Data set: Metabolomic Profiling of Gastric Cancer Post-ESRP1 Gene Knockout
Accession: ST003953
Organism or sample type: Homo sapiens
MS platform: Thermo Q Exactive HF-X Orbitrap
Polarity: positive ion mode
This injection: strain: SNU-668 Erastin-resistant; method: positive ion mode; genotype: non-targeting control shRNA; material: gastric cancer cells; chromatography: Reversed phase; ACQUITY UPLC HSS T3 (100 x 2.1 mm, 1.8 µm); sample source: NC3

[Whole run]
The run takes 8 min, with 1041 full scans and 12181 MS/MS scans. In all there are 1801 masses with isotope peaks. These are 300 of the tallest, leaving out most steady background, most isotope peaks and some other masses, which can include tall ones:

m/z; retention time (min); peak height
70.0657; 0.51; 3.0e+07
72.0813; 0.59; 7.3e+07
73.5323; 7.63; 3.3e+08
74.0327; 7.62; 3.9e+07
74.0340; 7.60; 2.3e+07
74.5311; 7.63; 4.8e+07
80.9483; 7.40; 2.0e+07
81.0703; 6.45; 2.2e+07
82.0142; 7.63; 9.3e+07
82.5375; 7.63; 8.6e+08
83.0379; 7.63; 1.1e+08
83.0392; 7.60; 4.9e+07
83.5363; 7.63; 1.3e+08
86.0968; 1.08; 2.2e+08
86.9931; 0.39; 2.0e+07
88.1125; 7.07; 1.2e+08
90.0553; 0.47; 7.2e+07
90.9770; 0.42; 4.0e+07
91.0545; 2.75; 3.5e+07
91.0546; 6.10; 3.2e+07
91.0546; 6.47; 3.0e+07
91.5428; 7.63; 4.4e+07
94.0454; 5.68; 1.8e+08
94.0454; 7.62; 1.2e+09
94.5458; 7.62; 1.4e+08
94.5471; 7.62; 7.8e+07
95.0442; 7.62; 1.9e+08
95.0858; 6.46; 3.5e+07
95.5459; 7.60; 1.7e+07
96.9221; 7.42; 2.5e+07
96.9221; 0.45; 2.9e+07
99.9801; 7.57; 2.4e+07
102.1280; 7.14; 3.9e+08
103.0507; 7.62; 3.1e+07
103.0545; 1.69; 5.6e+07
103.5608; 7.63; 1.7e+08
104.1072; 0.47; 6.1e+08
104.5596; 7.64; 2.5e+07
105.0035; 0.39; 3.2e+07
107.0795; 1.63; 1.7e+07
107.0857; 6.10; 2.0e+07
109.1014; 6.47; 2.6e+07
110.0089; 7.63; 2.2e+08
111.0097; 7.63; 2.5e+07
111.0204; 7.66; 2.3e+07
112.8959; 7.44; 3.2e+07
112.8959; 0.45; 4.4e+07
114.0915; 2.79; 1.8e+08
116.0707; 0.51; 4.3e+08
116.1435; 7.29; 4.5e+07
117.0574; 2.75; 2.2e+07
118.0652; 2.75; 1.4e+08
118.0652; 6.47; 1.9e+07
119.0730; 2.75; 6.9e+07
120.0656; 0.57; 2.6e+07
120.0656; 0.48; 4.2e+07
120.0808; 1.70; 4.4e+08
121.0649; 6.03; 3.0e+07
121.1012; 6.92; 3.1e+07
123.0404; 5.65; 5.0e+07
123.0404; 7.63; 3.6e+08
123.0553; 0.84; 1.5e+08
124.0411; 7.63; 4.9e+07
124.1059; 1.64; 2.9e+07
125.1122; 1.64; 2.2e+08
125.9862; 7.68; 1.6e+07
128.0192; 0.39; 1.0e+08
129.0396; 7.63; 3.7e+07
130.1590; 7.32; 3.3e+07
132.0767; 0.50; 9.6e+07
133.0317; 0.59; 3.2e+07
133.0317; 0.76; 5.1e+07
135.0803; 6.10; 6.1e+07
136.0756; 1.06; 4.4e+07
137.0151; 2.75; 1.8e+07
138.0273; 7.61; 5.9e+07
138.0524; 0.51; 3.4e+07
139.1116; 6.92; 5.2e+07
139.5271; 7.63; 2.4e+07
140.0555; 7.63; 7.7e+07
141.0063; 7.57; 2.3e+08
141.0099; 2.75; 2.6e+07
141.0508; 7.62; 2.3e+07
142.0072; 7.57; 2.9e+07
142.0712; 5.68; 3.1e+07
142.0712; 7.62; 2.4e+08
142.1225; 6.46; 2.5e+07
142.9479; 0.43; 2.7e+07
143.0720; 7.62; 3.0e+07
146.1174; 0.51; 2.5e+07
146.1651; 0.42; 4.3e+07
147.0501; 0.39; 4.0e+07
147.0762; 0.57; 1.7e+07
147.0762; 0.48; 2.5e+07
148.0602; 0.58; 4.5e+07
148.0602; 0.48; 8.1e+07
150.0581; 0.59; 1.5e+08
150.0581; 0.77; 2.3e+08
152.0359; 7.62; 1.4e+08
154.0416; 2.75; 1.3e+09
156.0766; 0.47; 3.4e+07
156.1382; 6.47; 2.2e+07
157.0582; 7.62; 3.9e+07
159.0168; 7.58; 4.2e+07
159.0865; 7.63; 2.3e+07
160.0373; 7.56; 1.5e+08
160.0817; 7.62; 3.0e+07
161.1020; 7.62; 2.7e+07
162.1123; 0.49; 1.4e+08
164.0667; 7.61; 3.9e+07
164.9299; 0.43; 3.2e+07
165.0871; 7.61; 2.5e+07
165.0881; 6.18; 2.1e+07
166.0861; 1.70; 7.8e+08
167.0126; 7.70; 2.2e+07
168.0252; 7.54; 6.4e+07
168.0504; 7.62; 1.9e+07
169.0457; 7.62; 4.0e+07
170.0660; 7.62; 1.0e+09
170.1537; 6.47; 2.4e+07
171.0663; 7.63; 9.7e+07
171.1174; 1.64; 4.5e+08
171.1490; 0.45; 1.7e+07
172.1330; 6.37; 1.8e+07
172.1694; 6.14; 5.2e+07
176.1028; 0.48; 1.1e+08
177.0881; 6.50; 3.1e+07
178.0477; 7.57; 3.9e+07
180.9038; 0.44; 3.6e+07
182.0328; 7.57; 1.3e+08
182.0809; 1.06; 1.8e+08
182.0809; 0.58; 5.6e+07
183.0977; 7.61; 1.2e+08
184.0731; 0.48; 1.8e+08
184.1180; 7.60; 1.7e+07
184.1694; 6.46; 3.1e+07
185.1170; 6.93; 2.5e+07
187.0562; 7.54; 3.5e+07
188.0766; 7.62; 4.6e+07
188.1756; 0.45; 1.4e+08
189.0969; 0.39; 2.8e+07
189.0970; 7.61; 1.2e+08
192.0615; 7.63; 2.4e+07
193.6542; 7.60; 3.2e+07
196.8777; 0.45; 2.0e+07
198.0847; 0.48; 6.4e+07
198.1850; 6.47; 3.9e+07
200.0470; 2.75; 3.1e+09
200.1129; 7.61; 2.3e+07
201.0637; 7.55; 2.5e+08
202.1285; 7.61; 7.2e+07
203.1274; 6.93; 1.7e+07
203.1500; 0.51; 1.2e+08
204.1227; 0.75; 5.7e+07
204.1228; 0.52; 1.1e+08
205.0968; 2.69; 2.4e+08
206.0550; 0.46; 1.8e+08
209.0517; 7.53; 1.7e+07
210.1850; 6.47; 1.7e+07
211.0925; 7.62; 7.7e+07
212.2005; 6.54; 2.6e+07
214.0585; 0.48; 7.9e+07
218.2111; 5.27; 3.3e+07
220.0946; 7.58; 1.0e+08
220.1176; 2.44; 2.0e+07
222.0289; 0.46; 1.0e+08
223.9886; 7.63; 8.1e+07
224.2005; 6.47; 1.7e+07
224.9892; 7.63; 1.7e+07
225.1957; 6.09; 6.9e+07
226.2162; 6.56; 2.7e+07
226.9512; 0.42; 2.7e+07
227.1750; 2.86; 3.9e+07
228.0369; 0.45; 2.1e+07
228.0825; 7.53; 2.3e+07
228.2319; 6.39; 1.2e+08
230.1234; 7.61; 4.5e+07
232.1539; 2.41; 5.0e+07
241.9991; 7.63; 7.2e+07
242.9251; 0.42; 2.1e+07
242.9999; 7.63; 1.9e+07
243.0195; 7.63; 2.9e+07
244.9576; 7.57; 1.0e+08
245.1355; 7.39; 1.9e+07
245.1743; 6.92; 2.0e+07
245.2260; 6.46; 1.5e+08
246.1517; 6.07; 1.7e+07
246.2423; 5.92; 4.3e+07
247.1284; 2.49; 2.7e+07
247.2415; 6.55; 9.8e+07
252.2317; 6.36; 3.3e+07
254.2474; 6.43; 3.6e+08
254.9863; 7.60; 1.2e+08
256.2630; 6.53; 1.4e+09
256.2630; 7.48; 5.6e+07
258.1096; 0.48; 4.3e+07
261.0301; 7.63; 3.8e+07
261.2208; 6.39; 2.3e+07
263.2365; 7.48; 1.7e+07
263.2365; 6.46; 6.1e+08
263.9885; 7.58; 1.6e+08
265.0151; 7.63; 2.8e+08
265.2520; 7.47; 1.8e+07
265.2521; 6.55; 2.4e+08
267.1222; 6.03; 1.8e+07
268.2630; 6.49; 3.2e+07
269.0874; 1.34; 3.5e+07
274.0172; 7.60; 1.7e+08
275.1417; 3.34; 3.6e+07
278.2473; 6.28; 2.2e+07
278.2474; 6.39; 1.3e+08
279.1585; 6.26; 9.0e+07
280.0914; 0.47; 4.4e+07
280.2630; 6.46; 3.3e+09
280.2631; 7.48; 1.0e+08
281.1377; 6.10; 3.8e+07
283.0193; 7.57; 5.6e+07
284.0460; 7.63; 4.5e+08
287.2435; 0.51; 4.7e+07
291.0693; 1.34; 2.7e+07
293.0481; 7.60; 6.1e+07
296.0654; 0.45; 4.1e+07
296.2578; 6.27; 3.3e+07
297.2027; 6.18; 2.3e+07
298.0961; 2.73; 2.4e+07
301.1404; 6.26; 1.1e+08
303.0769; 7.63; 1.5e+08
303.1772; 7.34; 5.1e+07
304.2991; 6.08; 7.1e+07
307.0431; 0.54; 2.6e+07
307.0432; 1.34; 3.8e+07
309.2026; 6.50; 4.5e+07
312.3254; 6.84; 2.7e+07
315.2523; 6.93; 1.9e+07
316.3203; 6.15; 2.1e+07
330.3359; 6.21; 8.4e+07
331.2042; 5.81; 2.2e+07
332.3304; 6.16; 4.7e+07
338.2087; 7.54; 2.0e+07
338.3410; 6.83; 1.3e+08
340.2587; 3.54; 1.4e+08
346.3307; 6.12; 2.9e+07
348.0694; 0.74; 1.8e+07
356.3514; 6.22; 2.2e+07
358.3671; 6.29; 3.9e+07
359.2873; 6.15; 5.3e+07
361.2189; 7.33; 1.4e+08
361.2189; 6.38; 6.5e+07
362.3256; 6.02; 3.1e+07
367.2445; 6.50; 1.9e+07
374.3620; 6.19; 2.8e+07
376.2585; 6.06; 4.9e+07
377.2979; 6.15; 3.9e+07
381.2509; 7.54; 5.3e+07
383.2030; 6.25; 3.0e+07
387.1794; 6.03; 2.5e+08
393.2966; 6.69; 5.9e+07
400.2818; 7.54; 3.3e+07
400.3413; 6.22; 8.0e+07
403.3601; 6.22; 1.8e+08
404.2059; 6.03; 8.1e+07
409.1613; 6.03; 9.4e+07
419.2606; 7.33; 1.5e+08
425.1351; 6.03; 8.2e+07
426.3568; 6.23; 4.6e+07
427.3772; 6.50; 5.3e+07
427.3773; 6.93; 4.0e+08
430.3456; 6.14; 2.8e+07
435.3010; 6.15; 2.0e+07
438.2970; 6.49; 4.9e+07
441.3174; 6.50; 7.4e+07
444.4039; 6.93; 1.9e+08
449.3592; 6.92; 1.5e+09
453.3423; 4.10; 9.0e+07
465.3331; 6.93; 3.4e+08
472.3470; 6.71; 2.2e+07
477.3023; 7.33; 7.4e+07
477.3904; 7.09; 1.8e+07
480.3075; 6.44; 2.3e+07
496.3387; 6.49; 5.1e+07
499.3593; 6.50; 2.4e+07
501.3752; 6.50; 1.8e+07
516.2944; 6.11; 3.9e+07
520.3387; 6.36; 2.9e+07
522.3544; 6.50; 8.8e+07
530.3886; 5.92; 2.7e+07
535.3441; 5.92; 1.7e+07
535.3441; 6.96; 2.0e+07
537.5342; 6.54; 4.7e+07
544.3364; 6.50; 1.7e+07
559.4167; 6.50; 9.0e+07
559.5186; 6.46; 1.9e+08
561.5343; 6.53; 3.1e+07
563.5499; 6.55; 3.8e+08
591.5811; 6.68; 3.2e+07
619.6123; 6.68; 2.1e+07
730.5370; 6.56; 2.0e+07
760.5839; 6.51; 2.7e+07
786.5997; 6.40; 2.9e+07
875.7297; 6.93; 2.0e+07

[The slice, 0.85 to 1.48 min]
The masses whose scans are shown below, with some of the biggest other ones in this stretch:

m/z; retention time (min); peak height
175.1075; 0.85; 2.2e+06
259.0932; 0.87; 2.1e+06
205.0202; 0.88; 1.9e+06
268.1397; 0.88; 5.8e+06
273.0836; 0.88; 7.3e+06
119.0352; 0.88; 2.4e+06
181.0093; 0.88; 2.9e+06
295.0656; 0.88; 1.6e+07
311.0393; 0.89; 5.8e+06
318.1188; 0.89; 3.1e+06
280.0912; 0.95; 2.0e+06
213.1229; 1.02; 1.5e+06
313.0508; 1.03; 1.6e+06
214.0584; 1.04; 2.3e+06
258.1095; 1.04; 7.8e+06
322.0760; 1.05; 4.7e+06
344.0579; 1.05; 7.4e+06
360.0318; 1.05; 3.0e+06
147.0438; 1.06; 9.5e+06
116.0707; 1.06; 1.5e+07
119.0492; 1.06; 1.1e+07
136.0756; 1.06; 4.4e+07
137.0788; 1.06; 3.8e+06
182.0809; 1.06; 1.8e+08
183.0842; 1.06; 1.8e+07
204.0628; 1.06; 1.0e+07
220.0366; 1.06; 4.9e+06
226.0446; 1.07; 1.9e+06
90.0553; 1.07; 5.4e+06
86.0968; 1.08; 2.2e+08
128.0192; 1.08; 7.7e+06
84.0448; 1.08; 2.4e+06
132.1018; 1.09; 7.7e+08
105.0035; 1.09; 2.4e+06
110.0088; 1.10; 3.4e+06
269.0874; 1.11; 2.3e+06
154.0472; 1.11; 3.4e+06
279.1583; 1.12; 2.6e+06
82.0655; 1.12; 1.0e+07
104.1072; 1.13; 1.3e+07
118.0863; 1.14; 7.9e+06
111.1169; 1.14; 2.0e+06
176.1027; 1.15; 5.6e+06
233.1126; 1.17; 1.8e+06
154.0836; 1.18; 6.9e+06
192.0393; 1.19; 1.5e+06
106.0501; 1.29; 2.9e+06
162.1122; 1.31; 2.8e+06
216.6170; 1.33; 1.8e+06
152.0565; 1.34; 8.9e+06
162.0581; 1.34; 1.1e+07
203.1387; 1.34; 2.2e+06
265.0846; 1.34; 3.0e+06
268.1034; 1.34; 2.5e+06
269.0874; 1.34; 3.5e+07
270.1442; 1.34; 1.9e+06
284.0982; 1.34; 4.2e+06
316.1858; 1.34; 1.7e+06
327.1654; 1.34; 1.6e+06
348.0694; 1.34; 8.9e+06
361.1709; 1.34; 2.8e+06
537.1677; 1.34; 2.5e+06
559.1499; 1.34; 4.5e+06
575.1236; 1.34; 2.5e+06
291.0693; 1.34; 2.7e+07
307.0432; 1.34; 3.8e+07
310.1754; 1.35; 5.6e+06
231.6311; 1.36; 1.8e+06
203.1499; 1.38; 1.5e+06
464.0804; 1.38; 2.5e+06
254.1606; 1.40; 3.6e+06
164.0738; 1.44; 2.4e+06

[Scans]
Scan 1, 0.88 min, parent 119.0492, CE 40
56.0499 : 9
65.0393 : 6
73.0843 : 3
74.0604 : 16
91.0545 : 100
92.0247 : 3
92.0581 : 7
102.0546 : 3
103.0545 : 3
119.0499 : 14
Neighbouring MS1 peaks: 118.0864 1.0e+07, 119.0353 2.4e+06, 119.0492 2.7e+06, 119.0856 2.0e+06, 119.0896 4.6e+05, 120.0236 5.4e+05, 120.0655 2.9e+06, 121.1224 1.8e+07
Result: Tentative composition C8H7O+. Confidence 0.68. The spectrum may be mixed.
Peak formulas, by exact mass: 65.0393: C5H5+; 91.0545: C7H7+; 119.0499: C8H7O+ (precursor)

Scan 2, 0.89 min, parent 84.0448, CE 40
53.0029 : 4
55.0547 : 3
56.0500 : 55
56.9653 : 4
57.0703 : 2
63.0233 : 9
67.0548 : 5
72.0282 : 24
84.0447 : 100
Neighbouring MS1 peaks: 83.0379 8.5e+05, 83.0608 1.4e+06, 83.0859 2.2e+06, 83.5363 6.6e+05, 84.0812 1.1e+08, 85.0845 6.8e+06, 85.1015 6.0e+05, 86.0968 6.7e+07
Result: C4H6NO+; most likely C4H5NO as [M+H]+. No structure assigned. Confidence 0.85. The spectrum may be mixed.
Peak formulas, by exact mass: 53.0029: C3HO+; 56.0500: C3H6N+; 84.0447: C4H6NO+ (precursor)

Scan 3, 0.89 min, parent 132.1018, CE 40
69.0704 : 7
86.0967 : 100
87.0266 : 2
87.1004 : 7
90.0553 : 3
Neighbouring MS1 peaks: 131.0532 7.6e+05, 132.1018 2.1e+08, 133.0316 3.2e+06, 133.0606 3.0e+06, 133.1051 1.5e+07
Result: Tentatively Leucine, CC(C)CC(N)C(=O)O or a related isomer (C6H13NO2, [M+H]+). Confidence 0.63. Likely class: Carboxylic acids and derivatives.
Peak formulas, by exact mass: 69.0704: C5H9+; 86.0967: C5H12N+

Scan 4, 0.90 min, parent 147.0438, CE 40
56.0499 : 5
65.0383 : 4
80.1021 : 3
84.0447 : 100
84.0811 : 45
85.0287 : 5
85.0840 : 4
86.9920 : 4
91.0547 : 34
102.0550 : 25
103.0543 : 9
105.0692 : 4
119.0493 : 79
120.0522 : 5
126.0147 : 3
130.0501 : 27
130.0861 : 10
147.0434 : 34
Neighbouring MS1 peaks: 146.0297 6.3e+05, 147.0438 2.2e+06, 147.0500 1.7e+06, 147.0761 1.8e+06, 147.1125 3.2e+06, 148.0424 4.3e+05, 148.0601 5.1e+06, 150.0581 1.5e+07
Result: Losses from the precursor: CO to 119.0493. Fragments with one fitting formula: 103.0543 C8H7+, 91.0547 C7H7+, 85.0287 C4H5O2+, 84.0811 C5H10N+, 84.0447 C4H6NO+, 56.0499 C3H6N+. Commonly read as 91.0547 (benzyl or tropylium), 84.0811 (lysine or pipecolate immonium), 84.0447 (glutamate or glutamine fragment), though other structures fit. The spectrum may be mixed.

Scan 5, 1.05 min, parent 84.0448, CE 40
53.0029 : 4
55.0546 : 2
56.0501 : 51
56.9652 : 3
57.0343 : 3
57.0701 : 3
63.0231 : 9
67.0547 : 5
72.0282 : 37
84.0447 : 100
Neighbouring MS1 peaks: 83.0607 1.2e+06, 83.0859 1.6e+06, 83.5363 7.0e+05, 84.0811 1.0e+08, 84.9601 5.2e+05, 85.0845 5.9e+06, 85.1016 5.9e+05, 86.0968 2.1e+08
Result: C4H6NO+; most likely C4H5NO as [M+H]+. No structure assigned. The spectrum may be mixed.

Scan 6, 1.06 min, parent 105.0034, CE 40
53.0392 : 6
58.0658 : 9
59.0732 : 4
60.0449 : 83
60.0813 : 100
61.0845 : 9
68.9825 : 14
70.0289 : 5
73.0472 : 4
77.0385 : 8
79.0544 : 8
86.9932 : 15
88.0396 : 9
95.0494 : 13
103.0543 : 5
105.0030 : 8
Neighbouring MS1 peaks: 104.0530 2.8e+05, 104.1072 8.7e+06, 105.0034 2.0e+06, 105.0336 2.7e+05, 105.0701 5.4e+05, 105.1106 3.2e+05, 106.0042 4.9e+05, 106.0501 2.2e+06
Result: Losses from the precursor: H2O to 86.9932, 2 H2O to 68.9825.

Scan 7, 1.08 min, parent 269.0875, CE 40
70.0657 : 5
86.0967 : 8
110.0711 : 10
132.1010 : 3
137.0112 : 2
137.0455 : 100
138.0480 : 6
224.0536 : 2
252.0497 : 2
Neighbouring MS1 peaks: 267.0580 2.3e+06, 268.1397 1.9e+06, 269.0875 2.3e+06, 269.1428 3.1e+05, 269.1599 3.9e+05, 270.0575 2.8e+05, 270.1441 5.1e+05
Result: [M+H]+ of C10H12N4O5, probably Inosine, O=c1nc[nH]c2c1ncn2C1OC(CO)C(O)C1O. Confidence 0.88. Likely class: Purine nucleosides.
Peak formulas, by exact mass: 70.0657: C4H8N+; 110.0711: C5H8N3+; 137.0455: C5H5N4O+ (*n1cnc2c(=O)nc[nH]c21)
Ranked candidates for C10H12N4O5 [M+H]+: Inosine, O=c1nc[nH]c2c1ncn2C1OC(CO)C(O)C1O (88%); none of these (12%)

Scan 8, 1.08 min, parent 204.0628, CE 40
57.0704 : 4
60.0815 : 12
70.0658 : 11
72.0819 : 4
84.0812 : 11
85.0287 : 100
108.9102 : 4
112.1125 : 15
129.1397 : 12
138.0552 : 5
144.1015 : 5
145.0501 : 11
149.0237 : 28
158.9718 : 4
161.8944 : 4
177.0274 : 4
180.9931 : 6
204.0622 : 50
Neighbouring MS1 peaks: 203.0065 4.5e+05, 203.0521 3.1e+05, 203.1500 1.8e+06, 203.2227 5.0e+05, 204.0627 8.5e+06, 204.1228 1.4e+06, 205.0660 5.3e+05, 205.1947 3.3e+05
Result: [M+Na]+ of C9H11NO3, probably Tyrosine, NC(Cc1ccc(O)cc1)C(=O)O. This ion alone may not settle the call. Confidence 0.84.
Peak formulas, by exact mass: 57.0704: C4H9+; 70.0658: C4H8N+; 84.0812: C5H10N+; 85.0287: C4H5O2+; 138.0552: C7H8NO2+; 145.0501: C7H8NNaO+•; 149.0237: C8H5O3+; 204.0622: C9H11NNaO3+ (precursor)

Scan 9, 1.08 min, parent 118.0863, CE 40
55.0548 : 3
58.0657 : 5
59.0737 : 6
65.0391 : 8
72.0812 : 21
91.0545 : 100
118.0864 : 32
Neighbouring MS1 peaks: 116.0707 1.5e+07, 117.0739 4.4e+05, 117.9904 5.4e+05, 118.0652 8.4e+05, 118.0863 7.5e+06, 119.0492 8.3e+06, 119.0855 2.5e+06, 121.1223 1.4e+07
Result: The ion is C5H12NO2+. Possibly formed in the source. Much of the strong signal is not assigned to this ion.

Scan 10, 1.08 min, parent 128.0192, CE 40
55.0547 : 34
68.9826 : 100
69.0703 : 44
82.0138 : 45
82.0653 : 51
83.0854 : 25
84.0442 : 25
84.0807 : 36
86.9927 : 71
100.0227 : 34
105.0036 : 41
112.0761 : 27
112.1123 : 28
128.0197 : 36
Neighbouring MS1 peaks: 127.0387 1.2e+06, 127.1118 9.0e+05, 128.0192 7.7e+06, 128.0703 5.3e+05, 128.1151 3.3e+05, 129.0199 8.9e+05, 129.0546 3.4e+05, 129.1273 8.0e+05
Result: Reads as magnesium adduct ion (MgC3H6NO3+). Confidence 0.82.

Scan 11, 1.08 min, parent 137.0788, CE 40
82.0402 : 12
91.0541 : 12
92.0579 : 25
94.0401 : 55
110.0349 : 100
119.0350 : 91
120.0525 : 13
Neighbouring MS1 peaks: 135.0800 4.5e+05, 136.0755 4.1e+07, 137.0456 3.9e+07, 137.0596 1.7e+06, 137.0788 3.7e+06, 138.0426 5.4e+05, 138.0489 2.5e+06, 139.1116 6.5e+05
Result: The ion is C8H10NO+. What was isolated is the M+1 isotope of that ion. The spectrum may be mixed.

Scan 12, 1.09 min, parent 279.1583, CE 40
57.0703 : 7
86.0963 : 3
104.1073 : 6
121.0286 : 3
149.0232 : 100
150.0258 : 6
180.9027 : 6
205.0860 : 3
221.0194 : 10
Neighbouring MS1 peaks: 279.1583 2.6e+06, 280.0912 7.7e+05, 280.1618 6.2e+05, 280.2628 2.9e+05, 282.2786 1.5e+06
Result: Tentatively Dibutyl phthalate, CCCCOC(=O)c1ccccc1C(=O)OCCCC or a related isomer (C16H22O4, [M+H]+). Confidence 0.68. Likely class: Benzene and substituted derivatives.
Peak formulas, by exact mass: 57.0703: C4H9+; 149.0232: C8H5O3+

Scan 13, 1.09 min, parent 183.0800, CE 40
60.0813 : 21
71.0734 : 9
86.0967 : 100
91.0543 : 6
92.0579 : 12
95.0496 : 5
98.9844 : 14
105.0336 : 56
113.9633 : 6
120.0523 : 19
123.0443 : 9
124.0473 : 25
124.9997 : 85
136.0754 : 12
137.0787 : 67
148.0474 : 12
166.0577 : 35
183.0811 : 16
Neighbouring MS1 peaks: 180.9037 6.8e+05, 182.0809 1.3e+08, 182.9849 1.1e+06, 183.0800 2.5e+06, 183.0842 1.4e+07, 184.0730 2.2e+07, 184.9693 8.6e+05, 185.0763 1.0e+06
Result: Losses from the precursor: C6H6 to 105.0336. Fragments with one fitting formula: 95.0496 C6H7O+, 91.0543 C7H7+, 86.0967 C5H12N+, 60.0813 C3H10N+. Commonly read as 86.0967 (leucine or isoleucine immonium), though other structures fit. The spectrum may be mixed.

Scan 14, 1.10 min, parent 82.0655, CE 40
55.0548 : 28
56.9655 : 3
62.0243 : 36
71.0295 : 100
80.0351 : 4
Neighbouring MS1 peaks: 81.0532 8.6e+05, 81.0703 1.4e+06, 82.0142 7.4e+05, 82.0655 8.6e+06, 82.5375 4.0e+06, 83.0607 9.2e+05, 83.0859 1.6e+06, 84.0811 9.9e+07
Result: Losses from the precursor: HCN to 55.0548. Fragments with one fitting formula: 55.0548 C4H7+.

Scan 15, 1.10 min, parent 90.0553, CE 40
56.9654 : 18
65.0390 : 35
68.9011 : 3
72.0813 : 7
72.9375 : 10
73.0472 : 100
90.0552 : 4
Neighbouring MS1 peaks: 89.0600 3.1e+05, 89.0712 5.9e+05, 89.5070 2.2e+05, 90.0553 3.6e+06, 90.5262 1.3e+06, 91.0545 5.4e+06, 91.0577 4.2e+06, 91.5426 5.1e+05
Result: Reads as siloxane background ion. Confidence 0.95.

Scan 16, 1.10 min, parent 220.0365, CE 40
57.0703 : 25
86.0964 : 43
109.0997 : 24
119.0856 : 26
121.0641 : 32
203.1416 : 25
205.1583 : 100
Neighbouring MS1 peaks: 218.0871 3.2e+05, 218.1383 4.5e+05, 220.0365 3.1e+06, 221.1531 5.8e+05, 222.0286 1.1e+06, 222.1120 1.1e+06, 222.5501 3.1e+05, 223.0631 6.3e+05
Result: Elutes with scan 8, and together they fit one molecule, C9H11NO3, as [M+Na]+ there and [M+K]+ here. The ion is then C9H11KNO3+.

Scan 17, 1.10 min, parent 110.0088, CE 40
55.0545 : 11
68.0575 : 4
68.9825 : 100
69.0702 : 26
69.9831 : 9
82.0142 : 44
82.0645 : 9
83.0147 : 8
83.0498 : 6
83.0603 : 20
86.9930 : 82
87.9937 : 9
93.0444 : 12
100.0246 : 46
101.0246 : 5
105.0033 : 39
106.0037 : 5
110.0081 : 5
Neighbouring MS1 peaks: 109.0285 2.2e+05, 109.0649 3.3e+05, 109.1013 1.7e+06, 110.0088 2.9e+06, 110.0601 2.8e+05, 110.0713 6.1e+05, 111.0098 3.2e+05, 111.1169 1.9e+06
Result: Reads as magnesium adduct ion (MgC3H4NO2+). Confidence 0.88.

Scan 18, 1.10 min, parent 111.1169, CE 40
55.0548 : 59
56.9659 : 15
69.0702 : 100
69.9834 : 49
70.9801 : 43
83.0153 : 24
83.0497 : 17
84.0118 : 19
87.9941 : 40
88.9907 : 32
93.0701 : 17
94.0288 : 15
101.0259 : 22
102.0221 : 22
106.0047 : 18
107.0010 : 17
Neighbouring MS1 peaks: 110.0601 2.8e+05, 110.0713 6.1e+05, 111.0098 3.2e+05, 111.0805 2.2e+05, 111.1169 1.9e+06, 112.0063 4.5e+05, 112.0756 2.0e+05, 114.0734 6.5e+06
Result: The ion is C8H15+. Possibly formed in the source. Much of the strong signal is not assigned to this ion.

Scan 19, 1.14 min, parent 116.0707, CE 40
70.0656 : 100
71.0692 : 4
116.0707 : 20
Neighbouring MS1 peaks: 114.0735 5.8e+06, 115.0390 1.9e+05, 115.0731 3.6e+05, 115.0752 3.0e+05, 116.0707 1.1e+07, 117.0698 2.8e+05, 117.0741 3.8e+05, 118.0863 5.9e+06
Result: C5H9NO2, seen as [M+H]+; assigned to Proline, O=C(O)C1CCCN1. Confidence 0.92. Likely class: Carboxylic acids and derivatives.
Peak formulas, by exact mass: 70.0656: C4H8N+ pyrrolinium (proline/pyrrolidine immonium); 116.0707: C5H10NO2+ (precursor)
Ranked candidates for C5H9NO2 [M+H]+: Proline, O=C(O)C1CCCN1 (92%); none of these (8%)

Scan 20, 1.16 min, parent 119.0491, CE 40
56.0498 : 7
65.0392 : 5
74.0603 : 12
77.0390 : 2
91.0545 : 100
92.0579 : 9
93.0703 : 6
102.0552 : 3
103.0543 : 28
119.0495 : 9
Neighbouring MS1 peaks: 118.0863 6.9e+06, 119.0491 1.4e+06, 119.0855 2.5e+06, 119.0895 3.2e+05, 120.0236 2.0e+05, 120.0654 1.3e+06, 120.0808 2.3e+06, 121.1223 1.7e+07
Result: The ion is C8H7O+. Possibly formed in the source. Confidence 0.99.
Peak formulas, by exact mass: 65.0392: C5H5+; 91.0545: C7H7+; 119.0495: C8H7O+ (precursor)

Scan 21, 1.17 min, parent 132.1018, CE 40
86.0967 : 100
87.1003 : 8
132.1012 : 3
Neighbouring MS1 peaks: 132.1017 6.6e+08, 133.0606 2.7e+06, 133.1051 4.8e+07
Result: C6H14NO2+; most likely C6H13NO2 as [M+H]+. No structure assigned. Confidence 0.99.
Peak formulas, by exact mass: 86.0967: C5H12N+; 132.1012: C6H14NO2+ (precursor)
Ranked candidates for C6H13NO2 [M+H]+: Leucine, CC(C)CC(N)C(=O)O (28%); Isoleucine, CCC(C)C(N)C(=O)O (8%); none of these (64%)

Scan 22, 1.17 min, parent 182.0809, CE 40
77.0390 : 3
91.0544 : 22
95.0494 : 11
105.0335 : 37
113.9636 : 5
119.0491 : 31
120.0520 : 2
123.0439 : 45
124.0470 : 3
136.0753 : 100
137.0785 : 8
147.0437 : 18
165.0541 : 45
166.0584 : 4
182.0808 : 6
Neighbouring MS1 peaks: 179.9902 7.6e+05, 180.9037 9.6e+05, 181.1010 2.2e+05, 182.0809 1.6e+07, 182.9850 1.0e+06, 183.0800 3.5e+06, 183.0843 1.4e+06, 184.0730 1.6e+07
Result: Appears at about the same time as scan 8, and together they fit one molecule, C9H11NO3, as [M+Na]+ there and [M+H]+ here. So this ion is probably C9H12NO3+.
Peak formulas, by exact mass: 91.0544: C7H7+; 95.0494: C6H7O+; 105.0335: C7H5O+; 119.0491: C8H7O+; 123.0439: C7H7O2+; 136.0753: C8H10NO+; 147.0437: C9H7O2+; 165.0541: C9H9O3+; 182.0808: C9H12NO3+ (precursor)

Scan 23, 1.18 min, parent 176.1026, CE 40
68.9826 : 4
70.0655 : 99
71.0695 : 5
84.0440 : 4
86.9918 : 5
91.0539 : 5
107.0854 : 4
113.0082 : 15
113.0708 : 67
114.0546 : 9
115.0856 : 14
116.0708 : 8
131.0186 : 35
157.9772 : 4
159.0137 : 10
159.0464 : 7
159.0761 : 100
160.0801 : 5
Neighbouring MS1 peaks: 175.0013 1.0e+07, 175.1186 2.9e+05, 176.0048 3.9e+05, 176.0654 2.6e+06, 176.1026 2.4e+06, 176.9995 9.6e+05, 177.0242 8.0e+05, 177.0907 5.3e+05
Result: [M+H]+, C6H13N3O3, NC(=O)NCCCC(N)C(=O)O, Citrulline [level 2]. Belongs to Organic acids and derivatives / Carboxylic acids and derivatives.
Peak formulas, by exact mass: 70.0655: C4H8N+; 113.0708: C5H9N2O+; 114.0546: C5H8NO2+; 116.0708: C5H10NO2+ (*CCCC(N)C(=O)O); 159.0761: C6H11N2O3+

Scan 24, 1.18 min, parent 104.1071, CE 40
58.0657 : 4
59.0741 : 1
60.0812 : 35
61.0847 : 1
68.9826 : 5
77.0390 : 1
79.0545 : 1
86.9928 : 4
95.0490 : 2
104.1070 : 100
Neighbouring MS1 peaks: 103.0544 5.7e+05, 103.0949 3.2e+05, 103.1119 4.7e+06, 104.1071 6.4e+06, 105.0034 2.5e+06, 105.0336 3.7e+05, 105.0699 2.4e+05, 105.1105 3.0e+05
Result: The ion is C5H14NO+. Confidence 0.99. Likely class: Organonitrogen compounds. Possibly formed in the source.
Peak formulas, by exact mass: 58.0657: C3H8N+; 60.0812: C3H10N+; 104.1070: C5H14NO+ (precursor)

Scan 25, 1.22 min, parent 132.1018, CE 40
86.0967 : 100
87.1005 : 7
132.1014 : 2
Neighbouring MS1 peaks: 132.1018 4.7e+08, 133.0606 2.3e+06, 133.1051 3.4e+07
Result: C6H14NO2+; most likely C6H13NO2 as [M+H]+. No structure assigned. Confidence 0.99.
Peak formulas, by exact mass: 86.0967: C5H12N+; 132.1014: C6H14NO2+ (precursor)
Ranked candidates for C6H13NO2 [M+H]+: Leucine, CC(C)CC(N)C(=O)O (28%); Isoleucine, CCC(C)C(N)C(=O)O (8%); none of these (64%)

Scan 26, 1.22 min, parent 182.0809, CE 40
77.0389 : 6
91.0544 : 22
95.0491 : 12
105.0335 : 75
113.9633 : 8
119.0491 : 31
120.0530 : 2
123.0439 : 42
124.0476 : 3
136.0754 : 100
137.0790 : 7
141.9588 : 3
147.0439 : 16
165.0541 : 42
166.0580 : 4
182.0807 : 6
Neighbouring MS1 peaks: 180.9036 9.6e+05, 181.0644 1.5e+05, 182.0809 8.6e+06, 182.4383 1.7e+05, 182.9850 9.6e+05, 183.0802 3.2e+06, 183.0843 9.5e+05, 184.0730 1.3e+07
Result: Elutes with scan 8, and together they fit one molecule, C9H11NO3, as [M+Na]+ there and [M+H]+ here. So this ion is probably C9H12NO3+.
Peak formulas, by exact mass: 77.0389: C6H5+; 91.0544: C7H7+; 95.0491: C6H7O+; 105.0335: C7H5O+; 119.0491: C8H7O+; 123.0439: C7H7O2+; 136.0754: C8H10NO+; 147.0439: C9H7O2+; 165.0541: C9H9O3+; 182.0807: C9H12NO3+ (precursor)

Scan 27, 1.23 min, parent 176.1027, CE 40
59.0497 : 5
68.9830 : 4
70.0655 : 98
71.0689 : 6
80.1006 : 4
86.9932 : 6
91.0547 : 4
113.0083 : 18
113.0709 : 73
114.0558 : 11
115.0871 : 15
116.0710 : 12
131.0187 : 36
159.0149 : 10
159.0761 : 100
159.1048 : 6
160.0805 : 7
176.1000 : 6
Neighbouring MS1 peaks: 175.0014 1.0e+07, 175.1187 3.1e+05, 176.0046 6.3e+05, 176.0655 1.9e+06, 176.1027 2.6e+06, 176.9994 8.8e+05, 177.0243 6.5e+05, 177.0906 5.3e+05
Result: C6H13N3O3, seen as [M+H]+; assigned to Citrulline, NC(=O)NCCCC(N)C(=O)O. Confidence 0.95. Likely class: Carboxylic acids and derivatives.
Peak formulas, by exact mass: 59.0497: C3H7O+; 70.0655: C4H8N+; 113.0709: C5H9N2O+; 114.0558: C5H8NO2+; 115.0871: C5H11N2O+; 116.0710: C5H10NO2+ (*CCCC(N)C(=O)O); 159.0761: C6H11N2O3+
Ranked candidates for C6H13N3O3 [M+H]+: Citrulline, NC(=O)NCCCC(N)C(=O)O (95%); none of these (5%)

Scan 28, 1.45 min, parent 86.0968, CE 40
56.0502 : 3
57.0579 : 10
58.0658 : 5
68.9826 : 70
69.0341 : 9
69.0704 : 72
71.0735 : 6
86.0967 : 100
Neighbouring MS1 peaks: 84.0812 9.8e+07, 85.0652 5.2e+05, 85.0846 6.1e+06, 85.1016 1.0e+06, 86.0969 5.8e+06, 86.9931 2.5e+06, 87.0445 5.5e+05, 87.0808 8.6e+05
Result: This mass peaks at the same time as that of scan 3, whose fragments include this mass, so it may be a piece broken off in the ion source. From this scan alone: C5H12N+; most likely C5H11N as [M+H]+. No structure assigned. Confidence 0.79.
Peak formulas, by exact mass: 56.0502: C3H6N+; 58.0658: C3H8N+; 69.0704: C5H9+; 86.0967: C5H12N+ (precursor)
Ranked candidates for C5H11N [M+H]+: Piperidine, C1CCNCC1 (45%); Cyclopentylamine, NC1CCCC1 (12%); pent-1-en-2-amine, C=C(N)CCC (6%); pentan-2-imine, CCCC(C)=N (5%); 2-methylbutan-1-imine, CCC(C)C=N (4%); none of these (28%)

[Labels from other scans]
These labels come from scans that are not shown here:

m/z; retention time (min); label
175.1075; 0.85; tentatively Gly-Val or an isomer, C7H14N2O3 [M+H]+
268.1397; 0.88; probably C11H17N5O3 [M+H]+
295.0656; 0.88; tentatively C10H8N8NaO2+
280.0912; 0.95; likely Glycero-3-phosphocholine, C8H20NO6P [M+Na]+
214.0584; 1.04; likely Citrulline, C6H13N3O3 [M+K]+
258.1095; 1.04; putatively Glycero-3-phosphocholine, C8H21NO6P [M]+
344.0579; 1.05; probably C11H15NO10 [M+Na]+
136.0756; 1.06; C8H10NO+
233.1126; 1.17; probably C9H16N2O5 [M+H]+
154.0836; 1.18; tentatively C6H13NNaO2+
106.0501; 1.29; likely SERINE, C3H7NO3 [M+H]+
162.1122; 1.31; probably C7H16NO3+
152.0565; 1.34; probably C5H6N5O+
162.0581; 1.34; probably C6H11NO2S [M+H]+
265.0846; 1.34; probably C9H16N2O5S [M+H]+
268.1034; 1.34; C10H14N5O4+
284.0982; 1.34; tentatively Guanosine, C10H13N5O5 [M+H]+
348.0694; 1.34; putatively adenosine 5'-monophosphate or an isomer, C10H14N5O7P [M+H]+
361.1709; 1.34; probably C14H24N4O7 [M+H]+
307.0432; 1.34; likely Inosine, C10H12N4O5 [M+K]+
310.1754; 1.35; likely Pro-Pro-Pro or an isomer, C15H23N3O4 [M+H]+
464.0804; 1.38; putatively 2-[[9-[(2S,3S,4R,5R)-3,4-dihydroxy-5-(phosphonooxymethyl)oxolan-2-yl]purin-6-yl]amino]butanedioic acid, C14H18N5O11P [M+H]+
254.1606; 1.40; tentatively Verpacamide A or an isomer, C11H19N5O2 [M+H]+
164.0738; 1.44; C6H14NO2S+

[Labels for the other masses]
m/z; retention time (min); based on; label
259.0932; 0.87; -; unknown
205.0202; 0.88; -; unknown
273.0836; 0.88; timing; probably [M+H]+ of the molecule that gives 295.0656 (tentatively C10H8N8O2)
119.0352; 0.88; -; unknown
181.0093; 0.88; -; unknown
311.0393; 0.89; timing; probably [M+K]+ of the molecule that gives 295.0656 (tentatively C10H8N8O2)
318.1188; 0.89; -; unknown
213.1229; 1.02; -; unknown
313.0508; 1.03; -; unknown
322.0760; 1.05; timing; probably [M+H]+ of the molecule that gives 344.0579 (C11H15NO10)
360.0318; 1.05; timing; probably [M+K]+ of the molecule that gives 344.0579 (C11H15NO10)
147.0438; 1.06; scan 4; unknown
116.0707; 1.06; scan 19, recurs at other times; Proline, C5H9NO2 [M+H]+ (perhaps background, or a peak's tail)
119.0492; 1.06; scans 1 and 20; tentatively C8H7O+ (the spectrum may be mixed)
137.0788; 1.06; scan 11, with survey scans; probably an isotope peak of 136.0756
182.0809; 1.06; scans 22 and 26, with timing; probably [M+H]+ of the molecule that gives 204.0628 (likely Tyrosine)
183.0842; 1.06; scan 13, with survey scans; probably an isotope peak of 182.0809
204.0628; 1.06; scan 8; likely Tyrosine, C9H11NO3 [M+Na]+
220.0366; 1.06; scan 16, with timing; probably [M+K]+ of the molecule that gives 204.0628 (likely Tyrosine)
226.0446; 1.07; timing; probably [M+2Na-H]+ of the molecule that gives 204.0628 (likely Tyrosine)
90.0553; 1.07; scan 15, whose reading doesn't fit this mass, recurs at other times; unknown (perhaps background, or a peak's tail)
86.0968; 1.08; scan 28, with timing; C5H12N+, probably an in-source fragment of the molecule that gives 132.1018 (tentatively Leucine or an isomer)
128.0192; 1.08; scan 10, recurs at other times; probably a magnesium adduct ion (perhaps background, or a peak's tail)
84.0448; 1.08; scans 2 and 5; probably C4H5NO [M+H]+ (the spectrum may be mixed)
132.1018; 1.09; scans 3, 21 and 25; tentatively Leucine or an isomer, C6H13NO2 [M+H]+
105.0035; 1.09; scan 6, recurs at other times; unknown (perhaps background, or a peak's tail)
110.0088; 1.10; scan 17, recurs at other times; probably a magnesium adduct ion (perhaps background, or a peak's tail)
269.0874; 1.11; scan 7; likely Inosine, C10H12N4O5 [M+H]+
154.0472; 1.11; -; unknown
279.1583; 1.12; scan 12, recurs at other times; tentatively Dibutyl phthalate or an isomer, C16H22O4 [M+H]+, usually a lab contaminant (perhaps background, or a peak's tail)
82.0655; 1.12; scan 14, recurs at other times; unknown (perhaps background, or a peak's tail)
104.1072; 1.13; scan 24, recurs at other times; C5H14NO+ (perhaps background, or a peak's tail)
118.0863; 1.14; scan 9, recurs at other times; probably C5H12NO2+ (the spectrum may be mixed) (perhaps background, or a peak's tail)
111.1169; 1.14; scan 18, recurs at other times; probably C8H15+ (the spectrum may be mixed) (perhaps background, or a peak's tail)
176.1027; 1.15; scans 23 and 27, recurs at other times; putatively Citrulline, C6H13N3O3 [M+H]+ (perhaps background, or a peak's tail)
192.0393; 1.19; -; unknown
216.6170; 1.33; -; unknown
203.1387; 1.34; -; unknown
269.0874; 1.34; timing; probably [M+H]+ of the molecule that gives 307.0432 (likely Inosine)
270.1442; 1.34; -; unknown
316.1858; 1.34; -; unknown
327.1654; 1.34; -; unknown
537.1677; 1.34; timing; probably [2M+H]+ of the molecule that gives 307.0432 (likely Inosine)
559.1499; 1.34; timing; probably [2M+Na]+ of the molecule that gives 307.0432 (likely Inosine)
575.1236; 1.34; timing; probably [2M+K]+ of the molecule that gives 307.0432 (likely Inosine)
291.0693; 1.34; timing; probably [M+Na]+ of the molecule that gives 307.0432 (likely Inosine)
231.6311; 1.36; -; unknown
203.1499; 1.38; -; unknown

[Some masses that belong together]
- At 0.88 min, 3 masses probably come from one molecule, C10H8N8O2: 295.0656 [M+Na]+, 273.0836 [M+H]+ and 311.0393 [M+K]+.
- At 1.05 min, 3 masses probably come from one molecule, C11H15NO10: 344.0579 [M+Na]+, 322.0760 [M+H]+ and 360.0318 [M+K]+.
- At 1.06 min, 4 masses probably come from one molecule, likely Tyrosine (C9H11NO3): 204.0628 [M+Na]+, 182.0809 [M+H]+, 220.0366 [M+K]+ and 226.0446 [M+2Na-H]+.
- At 1.09 min, 2 masses probably come from one molecule, tentatively Leucine or an isomer (C6H13NO2): 132.1018 [M+H]+ and 86.0968 fragment.
- At 1.34 min, 6 masses probably come from one molecule, likely Inosine (C10H12N4O5): 307.0432 [M+K]+, 269.0874 [M+H]+, 291.0693 [M+Na]+, 537.1677 [2M+H]+, 559.1499 [2M+Na]+ and 575.1236 [2M+K]+.